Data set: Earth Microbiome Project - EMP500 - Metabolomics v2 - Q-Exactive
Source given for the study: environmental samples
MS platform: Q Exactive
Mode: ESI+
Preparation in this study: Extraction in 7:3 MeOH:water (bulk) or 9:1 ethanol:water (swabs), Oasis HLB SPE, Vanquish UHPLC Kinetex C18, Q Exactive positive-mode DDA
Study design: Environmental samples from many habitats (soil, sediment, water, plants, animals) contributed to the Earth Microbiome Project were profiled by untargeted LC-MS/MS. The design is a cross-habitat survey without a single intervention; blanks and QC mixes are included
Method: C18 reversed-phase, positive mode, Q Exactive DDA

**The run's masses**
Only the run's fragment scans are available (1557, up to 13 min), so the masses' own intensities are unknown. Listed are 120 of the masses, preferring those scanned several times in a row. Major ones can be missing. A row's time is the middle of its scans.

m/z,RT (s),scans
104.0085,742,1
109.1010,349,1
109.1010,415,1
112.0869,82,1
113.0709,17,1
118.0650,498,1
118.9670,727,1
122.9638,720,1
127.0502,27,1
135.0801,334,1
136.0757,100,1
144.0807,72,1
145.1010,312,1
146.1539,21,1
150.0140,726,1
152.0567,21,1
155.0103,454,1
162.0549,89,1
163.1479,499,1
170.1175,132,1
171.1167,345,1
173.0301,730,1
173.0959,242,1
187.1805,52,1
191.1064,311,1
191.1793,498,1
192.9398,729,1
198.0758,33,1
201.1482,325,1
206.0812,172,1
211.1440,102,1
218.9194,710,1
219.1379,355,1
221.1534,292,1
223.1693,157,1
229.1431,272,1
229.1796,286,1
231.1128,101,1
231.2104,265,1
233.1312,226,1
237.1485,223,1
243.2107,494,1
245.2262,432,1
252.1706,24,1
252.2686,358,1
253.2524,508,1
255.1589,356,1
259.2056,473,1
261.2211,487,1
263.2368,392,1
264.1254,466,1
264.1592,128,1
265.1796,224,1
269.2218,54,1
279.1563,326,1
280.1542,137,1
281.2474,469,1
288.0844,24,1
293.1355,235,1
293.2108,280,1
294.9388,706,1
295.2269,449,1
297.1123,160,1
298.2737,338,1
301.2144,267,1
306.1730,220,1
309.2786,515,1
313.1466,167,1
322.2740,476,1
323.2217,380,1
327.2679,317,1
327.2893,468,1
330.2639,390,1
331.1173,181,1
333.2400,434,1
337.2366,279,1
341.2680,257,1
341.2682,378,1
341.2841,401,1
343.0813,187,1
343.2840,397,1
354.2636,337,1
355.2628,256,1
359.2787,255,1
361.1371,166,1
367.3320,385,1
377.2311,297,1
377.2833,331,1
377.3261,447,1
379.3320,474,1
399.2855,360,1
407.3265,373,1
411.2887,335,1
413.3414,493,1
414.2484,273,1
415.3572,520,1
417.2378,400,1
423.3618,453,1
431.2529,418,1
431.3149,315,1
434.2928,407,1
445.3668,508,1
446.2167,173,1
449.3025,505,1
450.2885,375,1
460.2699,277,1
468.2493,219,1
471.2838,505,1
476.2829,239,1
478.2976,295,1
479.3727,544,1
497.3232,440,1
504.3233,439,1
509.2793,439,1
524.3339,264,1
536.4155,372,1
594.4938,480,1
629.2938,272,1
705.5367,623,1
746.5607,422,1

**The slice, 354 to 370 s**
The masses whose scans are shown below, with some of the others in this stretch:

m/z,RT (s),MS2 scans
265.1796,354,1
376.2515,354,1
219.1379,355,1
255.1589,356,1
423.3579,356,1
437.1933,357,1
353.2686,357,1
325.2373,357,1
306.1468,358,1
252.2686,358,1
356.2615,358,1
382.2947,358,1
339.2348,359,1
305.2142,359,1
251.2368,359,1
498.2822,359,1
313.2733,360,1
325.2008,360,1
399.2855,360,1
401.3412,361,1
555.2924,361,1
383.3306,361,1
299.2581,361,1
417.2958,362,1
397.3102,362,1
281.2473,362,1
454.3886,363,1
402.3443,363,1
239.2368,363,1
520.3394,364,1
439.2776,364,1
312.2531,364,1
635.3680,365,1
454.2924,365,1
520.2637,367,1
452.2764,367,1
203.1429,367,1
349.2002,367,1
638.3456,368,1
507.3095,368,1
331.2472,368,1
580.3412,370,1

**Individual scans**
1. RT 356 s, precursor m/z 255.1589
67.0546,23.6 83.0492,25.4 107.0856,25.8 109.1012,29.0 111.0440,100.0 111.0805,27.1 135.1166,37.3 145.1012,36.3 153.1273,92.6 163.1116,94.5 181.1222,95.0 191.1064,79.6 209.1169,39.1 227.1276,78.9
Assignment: C14H23O4+; most likely C14H22O4 as [M+H]+. No structure assigned. Confidence 0.96.
Structure candidates for C14H22O4 [M+H]+, most likely first:
  ethyl 7-(3-hydroxy-5-oxocyclopenten-1-yl)heptanoate, CCOC(=O)CCCCCCC1=CC(O)CC1=O 6%
  ethyl 7-(2,5-dioxocyclopentyl)heptanoate, CCOC(=O)CCCCCCC1C(=O)CCC1=O 6%
  other 88%
Fragment ions:
  67.0546 C5H7+
  83.0492 C5H7O+
  107.0856 C8H11+
  109.1012 C8H13+
  111.0440 C6H7O2+
  111.0805 C7H11O+
  135.1166 C10H15+
  145.1012 C11H13+
  153.1273 C10H17O+
  163.1116 C11H15O+ (loss of C3H8O3)
  181.1222 C11H17O2+ (loss of C3H6O2)
  191.1064 C12H15O2+
  209.1169 C12H17O3+ (loss of C2H6O)
  227.1276 C12H19O4+ (loss of C2H4)

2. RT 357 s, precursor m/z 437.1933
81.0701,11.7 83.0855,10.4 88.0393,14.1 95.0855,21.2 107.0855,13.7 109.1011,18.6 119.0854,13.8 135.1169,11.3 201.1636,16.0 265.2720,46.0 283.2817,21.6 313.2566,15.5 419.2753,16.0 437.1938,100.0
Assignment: Fragments with one fitting formula: 135.1169 C10H15+, 119.0854 C9H11+, 109.1011 C8H13+, 107.0855 C8H11+, 95.0855 C7H11+, 88.0393 C3H6NO2+, 83.0855 C6H11+, 81.0701 C6H9+.

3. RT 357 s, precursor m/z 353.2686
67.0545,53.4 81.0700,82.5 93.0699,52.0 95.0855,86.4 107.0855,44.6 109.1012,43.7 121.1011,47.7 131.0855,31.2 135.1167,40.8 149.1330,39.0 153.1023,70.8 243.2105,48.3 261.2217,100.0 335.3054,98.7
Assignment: C21H36O4, seen as [M+H]+: MG 18:3.
Fragment ions:
  67.0545 C5H7+
  81.0700 C6H9+
  93.0699 C7H9+
  95.0855 C7H11+
  107.0855 C8H11+
  109.1012 C8H13+
  131.0855 C10H11+
  135.1167 C10H15+
  149.1330 C11H17+
  243.2105 C18H27+
  261.2217 C18H29O+ (loss of C3H8O3)

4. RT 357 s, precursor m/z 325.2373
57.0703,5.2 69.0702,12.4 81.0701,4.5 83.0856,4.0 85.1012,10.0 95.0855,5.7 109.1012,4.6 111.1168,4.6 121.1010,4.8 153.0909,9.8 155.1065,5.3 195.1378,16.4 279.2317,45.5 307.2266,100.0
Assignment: C19H33O4+; most likely C19H32O4 as [M+H]+. No structure assigned. Confidence 0.96.
Fragment ions:
  57.0703 C4H9+
  69.0702 C5H9+
  81.0701 C6H9+
  85.1012 C6H13+
  95.0855 C7H11+
  109.1012 C8H13+
  111.1168 C8H15+
  153.0909 C9H13O2+
  155.1065 C9H15O2+
  195.1378 C12H19O2+
  279.2317 C18H31O2+ (loss of CH2O2)
  307.2266 C19H31O3+ (loss of H2O)

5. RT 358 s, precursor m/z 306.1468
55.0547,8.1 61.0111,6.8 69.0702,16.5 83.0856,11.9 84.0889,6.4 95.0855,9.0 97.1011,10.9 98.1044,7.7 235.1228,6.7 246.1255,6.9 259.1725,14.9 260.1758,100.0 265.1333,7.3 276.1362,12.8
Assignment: Precursor loses CH2O to 276.1362. Fragments with one fitting formula: 97.1011 C7H13+, 95.0855 C7H11+, 83.0856 C6H11+, 69.0702 C5H9+, 55.0547 C4H7+.

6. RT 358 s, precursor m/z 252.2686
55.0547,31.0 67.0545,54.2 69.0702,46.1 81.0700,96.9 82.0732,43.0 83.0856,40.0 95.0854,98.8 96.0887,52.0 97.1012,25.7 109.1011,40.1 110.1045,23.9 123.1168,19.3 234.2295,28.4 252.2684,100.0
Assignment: Tentative composition C17H34N+. Confidence 0.89.
Fragment ions:
  55.0547 C4H7+
  67.0545 C5H7+
  69.0702 C5H9+
  81.0700 C6H9+
  83.0856 C6H11+
  95.0854 C7H11+
  97.1012 C7H13+
  109.1011 C8H13+
  123.1168 C9H15+
  252.2684 precursor

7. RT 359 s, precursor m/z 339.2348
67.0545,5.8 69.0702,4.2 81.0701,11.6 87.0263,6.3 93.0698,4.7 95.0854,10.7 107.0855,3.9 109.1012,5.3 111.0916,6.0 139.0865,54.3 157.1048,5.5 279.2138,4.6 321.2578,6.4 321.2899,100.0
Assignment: Fragments with one fitting formula: 139.0865 C7H11N2O+, 111.0916 C6H11N2+, 109.1012 C8H13+, 95.0854 C7H11+, 81.0701 C6H9+, 67.0545 C5H7+.

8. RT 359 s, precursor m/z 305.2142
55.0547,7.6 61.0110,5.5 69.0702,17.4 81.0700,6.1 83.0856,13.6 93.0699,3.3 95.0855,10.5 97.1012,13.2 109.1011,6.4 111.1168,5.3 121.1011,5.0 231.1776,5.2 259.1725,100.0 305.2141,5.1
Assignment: C16H33O3S+; most likely C16H32O3S as [M+H]+. No structure assigned. Confidence 0.78.
Fragment ions:
  55.0547 C4H7+
  61.0110 C2H5S+
  69.0702 C5H9+
  81.0700 C6H9+
  83.0856 C6H11+
  95.0855 C7H11+
  97.1012 C7H13+
  109.1011 C8H13+
  111.1168 C8H15+
  231.1776 C13H27OS+ (loss of C3H6O2)
  259.1725 C14H27O2S+ (loss of C2H6O)
  305.2141 precursor

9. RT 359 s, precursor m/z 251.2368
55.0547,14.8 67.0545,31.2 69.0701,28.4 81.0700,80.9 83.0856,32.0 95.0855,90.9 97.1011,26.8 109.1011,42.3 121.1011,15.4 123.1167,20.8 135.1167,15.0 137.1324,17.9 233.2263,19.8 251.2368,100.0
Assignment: Composition C17H31O+; not identified further. Confidence 1.00.
Fragment ions:
  55.0547 C4H7+
  67.0545 C5H7+
  69.0701 C5H9+
  81.0700 C6H9+
  83.0856 C6H11+
  95.0855 C7H11+
  97.1011 C7H13+
  109.1011 C8H13+
  123.1167 C9H15+
  135.1167 C10H15+
  137.1324 C10H17+
  233.2263 C17H29+ (loss of H2O)
  251.2368 precursor

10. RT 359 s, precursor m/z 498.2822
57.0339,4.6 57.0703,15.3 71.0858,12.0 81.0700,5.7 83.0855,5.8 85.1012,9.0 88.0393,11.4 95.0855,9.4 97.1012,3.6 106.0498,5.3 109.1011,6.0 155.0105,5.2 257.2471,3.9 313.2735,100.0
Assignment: Likely the lipid LPS 16:0 (C22H44NO9P, [M+H]+). Confidence 0.74.
Fragment ions:
  57.0339 C3H5O+
  57.0703 C4H9+
  71.0858 C5H11+
  81.0700 C6H9+
  83.0855 C6H11+
  85.1012 C6H13+
  88.0393 C3H6NO2+
  95.0855 C7H11+
  106.0498 C3H8NO3+
  109.1011 C8H13+
  155.0105 C3H8O5P+
  313.2735 C19H37O3+

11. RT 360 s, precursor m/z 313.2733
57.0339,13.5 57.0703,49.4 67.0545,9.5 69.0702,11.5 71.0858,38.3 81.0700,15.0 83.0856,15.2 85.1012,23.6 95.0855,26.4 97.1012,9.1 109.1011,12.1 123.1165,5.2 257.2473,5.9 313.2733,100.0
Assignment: Composition C19H37O3+; not identified further. Confidence 1.00. Likely class: Glycerolipids.
Fragment ions:
  57.0339 C3H5O+
  57.0703 C4H9+
  67.0545 C5H7+
  69.0702 C5H9+
  71.0858 C5H11+
  81.0700 C6H9+
  83.0856 C6H11+
  85.1012 C6H13+
  95.0855 C7H11+
  97.1012 C7H13+
  109.1011 C8H13+
  123.1165 C9H15+
  257.2473 C16H33O2+ (loss of C3H4O)
  313.2733 precursor

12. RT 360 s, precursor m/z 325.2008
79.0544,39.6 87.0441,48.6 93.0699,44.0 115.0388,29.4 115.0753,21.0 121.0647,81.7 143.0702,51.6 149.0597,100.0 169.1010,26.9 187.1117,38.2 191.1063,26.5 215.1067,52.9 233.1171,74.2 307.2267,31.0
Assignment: C18H29O5+; most likely C18H28O5 as [M+H]+. No structure assigned. Confidence 0.76.
Fragment ions:
  79.0544 C6H7+
  87.0441 C4H7O2+
  93.0699 C7H9+
  115.0388 C5H7O3+
  115.0753 C6H11O2+
  121.0647 C8H9O+
  143.0702 C7H11O3+
  149.0597 C9H9O2+
  169.1010 C13H13+
  191.1063 C12H15O2+

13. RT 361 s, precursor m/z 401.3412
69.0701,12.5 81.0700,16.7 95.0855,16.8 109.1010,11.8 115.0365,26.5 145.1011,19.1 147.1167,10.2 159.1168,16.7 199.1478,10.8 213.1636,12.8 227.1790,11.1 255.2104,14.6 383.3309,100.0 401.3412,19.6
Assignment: Composition C27H45O2+; not identified further. Confidence 1.00. Likely class: Steroids and steroid derivatives.
Fragment ions:
  69.0701 C5H9+
  81.0700 C6H9+
  95.0855 C7H11+
  109.1010 C8H13+
  145.1011 C11H13+
  147.1167 C11H15+
  159.1168 C12H15+
  199.1478 C15H19+
  213.1636 C16H21+
  227.1790 C17H23+
  255.2104 C19H27+
  383.3309 C27H43O+ (loss of H2O)
  401.3412 precursor

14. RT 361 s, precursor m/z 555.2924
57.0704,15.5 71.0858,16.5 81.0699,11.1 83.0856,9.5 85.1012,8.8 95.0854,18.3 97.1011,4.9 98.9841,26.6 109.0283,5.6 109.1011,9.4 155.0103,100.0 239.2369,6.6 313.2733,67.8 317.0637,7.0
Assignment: Likely the lipid LPI 16:0 (C25H49O12P, [M+H-H2O]+). Confidence 0.83.
Fragment ions:
  57.0704 C4H9+
  71.0858 C5H11+
  81.0699 C6H9+
  83.0856 C6H11+
  85.1012 C6H13+
  95.0854 C7H11+
  97.1011 C7H13+
  98.9841 H4O4P+
  109.0283 C6H5O2+
  109.1011 C8H13+
  155.0103 C3H8O5P+
  239.2369 C16H31O+
  313.2733 C19H37O3+
  317.0637 C9H18O10P+

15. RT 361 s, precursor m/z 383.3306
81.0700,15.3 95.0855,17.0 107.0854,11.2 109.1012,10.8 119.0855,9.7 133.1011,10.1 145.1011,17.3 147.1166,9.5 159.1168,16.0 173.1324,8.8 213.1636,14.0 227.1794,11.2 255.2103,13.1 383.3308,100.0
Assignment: Composition C27H43O+; not identified further. Confidence 1.00. Likely class: Steroids and steroid derivatives.
Fragment ions:
  81.0700 C6H9+
  95.0855 C7H11+
  107.0854 C8H11+
  109.1012 C8H13+
  119.0855 C9H11+
  133.1011 C10H13+
  145.1011 C11H13+
  147.1166 C11H15+
  159.1168 C12H15+
  173.1324 C13H17+
  213.1636 C16H21+
  227.1794 C17H23+
  255.2103 C19H27+
  383.3308 precursor

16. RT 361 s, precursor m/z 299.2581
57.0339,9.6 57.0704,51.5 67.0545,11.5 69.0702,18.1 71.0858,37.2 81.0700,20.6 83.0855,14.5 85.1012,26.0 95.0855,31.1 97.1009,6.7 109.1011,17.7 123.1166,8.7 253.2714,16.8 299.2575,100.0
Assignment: Composition C18H35O3+; not identified further. Confidence 1.00. Likely class: Glycerolipids.
Fragment ions:
  57.0339 C3H5O+
  57.0704 C4H9+
  67.0545 C5H7+
  69.0702 C5H9+
  71.0858 C5H11+
  81.0700 C6H9+
  83.0855 C6H11+
  85.1012 C6H13+
  95.0855 C7H11+
  97.1009 C7H13+
  109.1011 C8H13+
  123.1166 C9H15+
  299.2575 precursor

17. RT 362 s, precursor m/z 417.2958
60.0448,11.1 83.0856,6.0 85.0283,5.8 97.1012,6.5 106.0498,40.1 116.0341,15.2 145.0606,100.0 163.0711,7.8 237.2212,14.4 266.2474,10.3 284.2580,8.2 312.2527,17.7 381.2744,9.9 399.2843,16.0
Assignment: C21H41N2O6+; most likely C21H40N2O6 as [M+H]+. No structure assigned. Confidence 0.99. Likely class: Carboxylic acids and derivatives.
Structure candidates for C21H40N2O6 [M+H]+, most likely first:
  CCCCCCCCCCCCCC(O)CC(=O)NCC(=O)NC(CO)C(=O)O (in silico) 15%
  CC(C)CCCCCCCCCCC(O)CC(=O)NCC(=O)NC(CO)C(=O)O (in silico) 6%
  other 79%
Fragment ions:
  60.0448 C2H6NO+
  83.0856 C6H11+
  85.0283 C4H5O2+
  97.1012 C7H13+
  106.0498 C3H8NO3+
  116.0341 C4H6NO3+
  145.0606 C5H9N2O3+
  163.0711 C5H11N2O4+
  237.2212 C16H29O+
  266.2474 C17H32NO+
  284.2580 C17H34NO2+
  312.2527 C18H34NO3+
  381.2744 C21H37N2O4+ (loss of 2 H2O)
  399.2843 C21H39N2O5+ (loss of H2O)

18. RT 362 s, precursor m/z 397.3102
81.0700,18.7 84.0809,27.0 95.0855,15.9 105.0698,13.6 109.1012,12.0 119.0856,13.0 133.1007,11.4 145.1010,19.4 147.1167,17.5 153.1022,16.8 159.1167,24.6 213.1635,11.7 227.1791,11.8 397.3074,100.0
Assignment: Fragments with one fitting formula: 159.1167 C12H15+, 153.1022 C8H13N2O+, 147.1167 C11H15+, 145.1010 C11H13+, 133.1007 C10H13+, 119.0856 C9H11+, 109.1012 C8H13+, 105.0698 C8H9+, 95.0855 C7H11+, 84.0809 C5H10N+, 81.0700 C6H9+. Commonly read as 84.0809 (lysine or pipecolate immonium), though other structures fit.

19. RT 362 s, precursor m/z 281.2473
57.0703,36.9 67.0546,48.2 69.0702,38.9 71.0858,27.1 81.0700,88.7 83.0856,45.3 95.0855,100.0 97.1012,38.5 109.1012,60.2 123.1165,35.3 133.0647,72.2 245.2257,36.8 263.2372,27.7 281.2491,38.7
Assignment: Composition C18H33O2+; not identified further. Confidence 1.00.
Fragment ions:
  57.0703 C4H9+
  67.0546 C5H7+
  69.0702 C5H9+
  71.0858 C5H11+
  81.0700 C6H9+
  83.0856 C6H11+
  95.0855 C7H11+
  97.1012 C7H13+
  109.1012 C8H13+
  123.1165 C9H15+
  245.2257 C18H29+ (loss of 2 H2O)
  263.2372 C18H31O+ (loss of H2O)
  281.2491 precursor

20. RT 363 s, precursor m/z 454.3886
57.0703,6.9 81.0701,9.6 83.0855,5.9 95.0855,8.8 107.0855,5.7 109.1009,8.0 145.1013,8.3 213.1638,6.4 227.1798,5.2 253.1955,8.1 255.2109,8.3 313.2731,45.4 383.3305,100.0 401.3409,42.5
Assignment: [M+NH4]+ of C27H48O4: 5beta-cholestane-3alpha,7alpha,12alpha,26-tetrol, CC(CO)CCCC(C)C1CCC2C3C(O)CC4CC(O)CCC4(C)C3CC(O)C12C, or an isomer much like it. Confidence 0.91. Likely class: Steroids and steroid derivatives.
Structure candidates for C27H48O4 [M+NH4]+, most likely first:
  5beta-cholestane-3alpha,7alpha,12alpha,26-tetrol, CC(CO)CCCC(C)C1CCC2C3C(O)CC4CC(O)CCC4(C)C3CC(O)C12C 27%
  Cholestane-3,7,12,25-tetrol, CC(CCCC(C)(C)O)C1CCC2C3C(O)CC4CC(O)CCC4(C)C3CC(O)C12C 11%
  5alpha-Cholestane-3alpha,7alpha,16alpha,26-tetrol, CC(CO)CCCC(C)C1C(O)CC2C3C(O)CC4CC(O)CCC4(C)C3CCC21C 6%
  5beta-Cholestane-3alpha,7alpha,12alpha,23-tetrol, CC(C)CC(O)CC(C)C1CCC2C3C(O)CC4CC(O)CCC4(C)C3CC(O)C12C 5%
  5beta-cholestane-3alpha,7alpha,12alpha,24-tetrol, CC(C)C(O)CCC(C)C1CCC2C3C(O)CC4CC(O)CCC4(C)C3CC(O)C12C 5%
  other 46%
Fragment ions:
  57.0703 C4H9+
  81.0701 C6H9+
  83.0855 C6H11+
  95.0855 C7H11+
  107.0855 C8H11+
  109.1009 C8H13+
  145.1013 C11H13+
  213.1638 C16H21+
  227.1798 C17H23+
  313.2731 C19H37O3+
  383.3305 C27H43O+
  401.3409 C27H45O2+ (loss of 2 H2O + NH3)

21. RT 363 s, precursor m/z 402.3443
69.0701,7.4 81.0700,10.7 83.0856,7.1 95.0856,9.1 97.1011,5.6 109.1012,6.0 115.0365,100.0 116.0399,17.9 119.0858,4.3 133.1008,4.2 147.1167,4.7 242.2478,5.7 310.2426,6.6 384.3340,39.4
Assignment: Tentative composition C27H45O2+. What was isolated is the M+1 isotope of that ion.

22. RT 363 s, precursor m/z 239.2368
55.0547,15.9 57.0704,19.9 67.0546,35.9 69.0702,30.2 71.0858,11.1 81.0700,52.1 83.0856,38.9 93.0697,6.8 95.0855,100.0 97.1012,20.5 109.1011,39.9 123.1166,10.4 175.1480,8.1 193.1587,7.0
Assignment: Composition C16H31O+; not identified further. Confidence 1.00.
Fragment ions:
  55.0547 C4H7+
  57.0704 C4H9+
  67.0546 C5H7+
  69.0702 C5H9+
  71.0858 C5H11+
  81.0700 C6H9+
  83.0856 C6H11+
  93.0697 C7H9+
  95.0855 C7H11+
  97.1012 C7H13+
  109.1011 C8H13+
  123.1166 C9H15+

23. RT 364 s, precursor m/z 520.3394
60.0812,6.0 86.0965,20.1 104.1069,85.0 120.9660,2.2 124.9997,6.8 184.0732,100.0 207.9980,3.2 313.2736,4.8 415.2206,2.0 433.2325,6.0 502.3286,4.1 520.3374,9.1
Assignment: Level 3: LPC 18:2 | C26H50NO7P | [M+H]+. Double-bond position and branching are not determined.
Fragment ions:
  60.0812 C3H10N+
  86.0965 C5H12N+
  104.1069 C5H14NO+
  124.9997 C2H6O4P+
  184.0732 C5H15NO4P+
  313.2736 C19H37O3+
  502.3286 C26H49NO6P+ (loss of H2O)
  520.3374 precursor

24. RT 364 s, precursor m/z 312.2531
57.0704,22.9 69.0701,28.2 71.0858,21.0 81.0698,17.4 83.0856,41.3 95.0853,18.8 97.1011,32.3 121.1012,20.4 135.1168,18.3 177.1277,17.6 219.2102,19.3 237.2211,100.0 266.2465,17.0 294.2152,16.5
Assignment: Composition C18H34NO3+; not identified further. Confidence 1.00.
Fragment ions:
  57.0704 C4H9+
  69.0701 C5H9+
  71.0858 C5H11+
  81.0698 C6H9+
  83.0856 C6H11+
  95.0853 C7H11+
  97.1011 C7H13+
  135.1168 C10H15+
  219.2102 C16H27+ (loss of C2H7NO3)
  237.2211 C16H29O+ (loss of C2H5NO2)

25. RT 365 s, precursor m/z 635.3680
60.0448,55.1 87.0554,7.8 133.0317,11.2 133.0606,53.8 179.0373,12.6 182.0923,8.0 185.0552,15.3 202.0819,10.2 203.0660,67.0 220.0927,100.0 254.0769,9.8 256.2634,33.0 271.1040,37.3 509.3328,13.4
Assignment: Fragments with one fitting formula: 87.0554 C3H7N2O+, 60.0448 C2H6NO+.

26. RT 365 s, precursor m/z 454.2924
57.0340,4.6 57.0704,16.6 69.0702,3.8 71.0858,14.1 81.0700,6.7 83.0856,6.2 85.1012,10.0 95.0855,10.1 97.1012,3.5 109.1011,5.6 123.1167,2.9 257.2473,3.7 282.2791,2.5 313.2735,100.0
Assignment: Fragments are those of a lysophosphatidylethanolamine. Mass fits LPE 16:0, C21H44NO7P, as [M+H]+.
Fragment ions:
  57.0340 C3H5O+
  57.0704 C4H9+
  71.0858 C5H11+
  81.0700 C6H9+
  83.0856 C6H11+
  85.1012 C6H13+
  95.0855 C7H11+
  109.1011 C8H13+
  313.2735 C19H37O3+

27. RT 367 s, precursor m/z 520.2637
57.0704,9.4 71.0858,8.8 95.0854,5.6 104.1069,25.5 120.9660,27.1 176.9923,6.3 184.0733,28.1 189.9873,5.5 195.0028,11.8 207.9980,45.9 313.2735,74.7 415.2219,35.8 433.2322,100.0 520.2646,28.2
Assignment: A weak lead: LPS 16:0, C22H44NO9P, [M+Na]+. Confidence 0.53.
Fragment ions:
  57.0704 C4H9+
  71.0858 C5H11+
  95.0854 C7H11+
  104.1069 C5H14NO+
  176.9923 C3H7NaO5P+
  189.9873 C3H6NNaO5P+
  195.0028 C3H9NaO6P+
  207.9980 C3H8NNaO6P+
  313.2735 C19H37O3+
  415.2219 C19H37NaO6P+
  433.2322 C19H39NaO7P+ (loss of C3H5NO2)
  520.2646 precursor

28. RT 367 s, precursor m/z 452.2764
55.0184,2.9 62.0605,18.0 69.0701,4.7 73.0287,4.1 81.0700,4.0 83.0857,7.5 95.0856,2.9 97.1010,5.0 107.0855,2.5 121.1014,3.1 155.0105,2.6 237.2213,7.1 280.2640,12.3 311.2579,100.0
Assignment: LPE 16:1, C21H42NO7P, [M+H]+; lysophosphatidylethanolamine by its class-specific fragments.
Fragment ions:
  62.0605 C2H8NO+
  69.0701 C5H9+
  73.0287 C3H5O2+
  81.0700 C6H9+
  83.0857 C6H11+
  97.1010 C7H13+
  237.2213 C16H29O+
  280.2640 C18H34NO+
  311.2579 C19H35O3+

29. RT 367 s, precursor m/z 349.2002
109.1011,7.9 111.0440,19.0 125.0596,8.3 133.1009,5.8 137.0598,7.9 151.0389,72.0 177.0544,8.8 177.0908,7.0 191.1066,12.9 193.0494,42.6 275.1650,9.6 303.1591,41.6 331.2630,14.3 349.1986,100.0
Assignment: Precursor loses C2H6O to 303.1591. Ranked ion formulas (unconfirmed): C20H29O5+, score 0.71. If C20H29O5+: assigned ions: 303.1591 C18H23O4+, 193.0494 C10H9O4+, 191.1066 C12H15O2+, 177.0908 C11H13O2+, 177.0544 C10H9O3+, 151.0389 C8H7O3+, 137.0598 C8H9O2+, 133.1009 C10H13+, 125.0596 C7H9O2+, 111.0440 C6H7O2+, 109.1011 C8H13+.

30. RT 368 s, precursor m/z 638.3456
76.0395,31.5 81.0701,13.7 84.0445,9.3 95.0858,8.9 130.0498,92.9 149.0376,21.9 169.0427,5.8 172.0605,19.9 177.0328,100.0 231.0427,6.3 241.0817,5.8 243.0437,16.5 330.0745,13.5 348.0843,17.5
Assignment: Fragments with one fitting formula: 172.0605 C7H10NO4+, 130.0498 C5H8NO3+, 95.0858 C7H11+, 84.0445 C4H6NO+, 81.0701 C6H9+, 76.0395 C2H6NO2+.

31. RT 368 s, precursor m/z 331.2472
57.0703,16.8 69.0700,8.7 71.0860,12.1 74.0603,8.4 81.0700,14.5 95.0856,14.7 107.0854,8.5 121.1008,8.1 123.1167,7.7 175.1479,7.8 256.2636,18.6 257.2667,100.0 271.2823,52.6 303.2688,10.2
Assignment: Tentative composition C18H35O5+. This ion alone may not settle the call. Much of the strong signal is not assigned to this ion.

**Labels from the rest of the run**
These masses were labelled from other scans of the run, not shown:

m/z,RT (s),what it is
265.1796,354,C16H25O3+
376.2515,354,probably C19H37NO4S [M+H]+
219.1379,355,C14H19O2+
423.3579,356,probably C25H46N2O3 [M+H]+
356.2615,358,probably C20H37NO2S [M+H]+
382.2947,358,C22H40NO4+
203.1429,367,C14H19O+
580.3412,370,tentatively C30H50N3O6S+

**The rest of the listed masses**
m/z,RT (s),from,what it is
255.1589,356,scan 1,probably C14H22O4 [M+H]+
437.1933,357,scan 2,not assigned
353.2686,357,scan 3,"putatively MG 18:3, C21H36O4 [M+H]+"
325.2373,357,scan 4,probably C19H32O4 [M+H]+
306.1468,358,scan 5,not assigned
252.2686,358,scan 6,tentatively C17H34N+
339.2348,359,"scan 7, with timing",probably [M+H-NH3]+ of the molecule that gives 356.2615 (C20H37NO2S)
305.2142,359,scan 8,probably C16H32O3S [M+H]+
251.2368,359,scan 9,C17H31O+
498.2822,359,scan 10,"likely LPS 16:0, C22H44NO9P [M+H]+"
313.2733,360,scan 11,C19H37O3+
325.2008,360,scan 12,probably C18H28O5 [M+H]+
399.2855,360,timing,probably [M+H-H2O]+ of the molecule that gives 417.2958 (C21H40N2O6)
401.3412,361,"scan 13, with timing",probably [M+H-2H2O]+ of the molecule that gives 454.3886 (C27H48O4)
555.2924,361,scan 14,"likely LPI 16:0, C25H49O12P [M+H-H2O]+"
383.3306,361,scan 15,C27H43O+
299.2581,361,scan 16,C18H35O3+
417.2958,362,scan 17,probably C21H40N2O6 [M+H]+
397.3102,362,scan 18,not assigned
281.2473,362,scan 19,C18H33O2+
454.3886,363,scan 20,"5beta-cholestane-3alpha,7alpha,12alpha,26-tetrol or an isomer, C27H48O4 [M+NH4]+"
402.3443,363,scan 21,perhaps an isotope peak of C27H45O2+
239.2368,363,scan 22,C16H31O+
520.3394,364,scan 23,"LPC 18:2, C26H50NO7P [M+H]+"
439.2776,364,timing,probably [M+Na]+ of the molecule that gives 417.2958 (C21H40N2O6)
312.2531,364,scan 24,C18H34NO3+
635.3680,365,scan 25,not assigned
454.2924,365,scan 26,"LPE 16:0, C21H44NO7P [M+H]+"
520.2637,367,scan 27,"tentatively LPS 16:0, C22H44NO9P [M+Na]+"
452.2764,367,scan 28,"LPE 16:1, C21H42NO7P [M+H]+"
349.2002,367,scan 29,not assigned
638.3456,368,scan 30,not assigned
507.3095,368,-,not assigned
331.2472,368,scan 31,tentatively C18H35O5+ (the spectrum may be mixed)

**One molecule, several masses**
- At 358 s, 2 masses probably come from one molecule, C20H37NO2S: 356.2615 [M+H]+ and 339.2348 [M+H-NH3]+.
- At 362 s, 3 masses probably come from one molecule, C21H40N2O6: 417.2958 [M+H]+, 439.2776 [M+Na]+ and 399.2855 [M+H-H2O]+.
- At 363 s, 2 masses probably come from one molecule, 5beta-cholestane-3alpha,7alpha,12alpha,26-tetrol or an isomer (C27H48O4): 454.3886 [M+NH4]+ and 401.3412 [M+H-2H2O]+.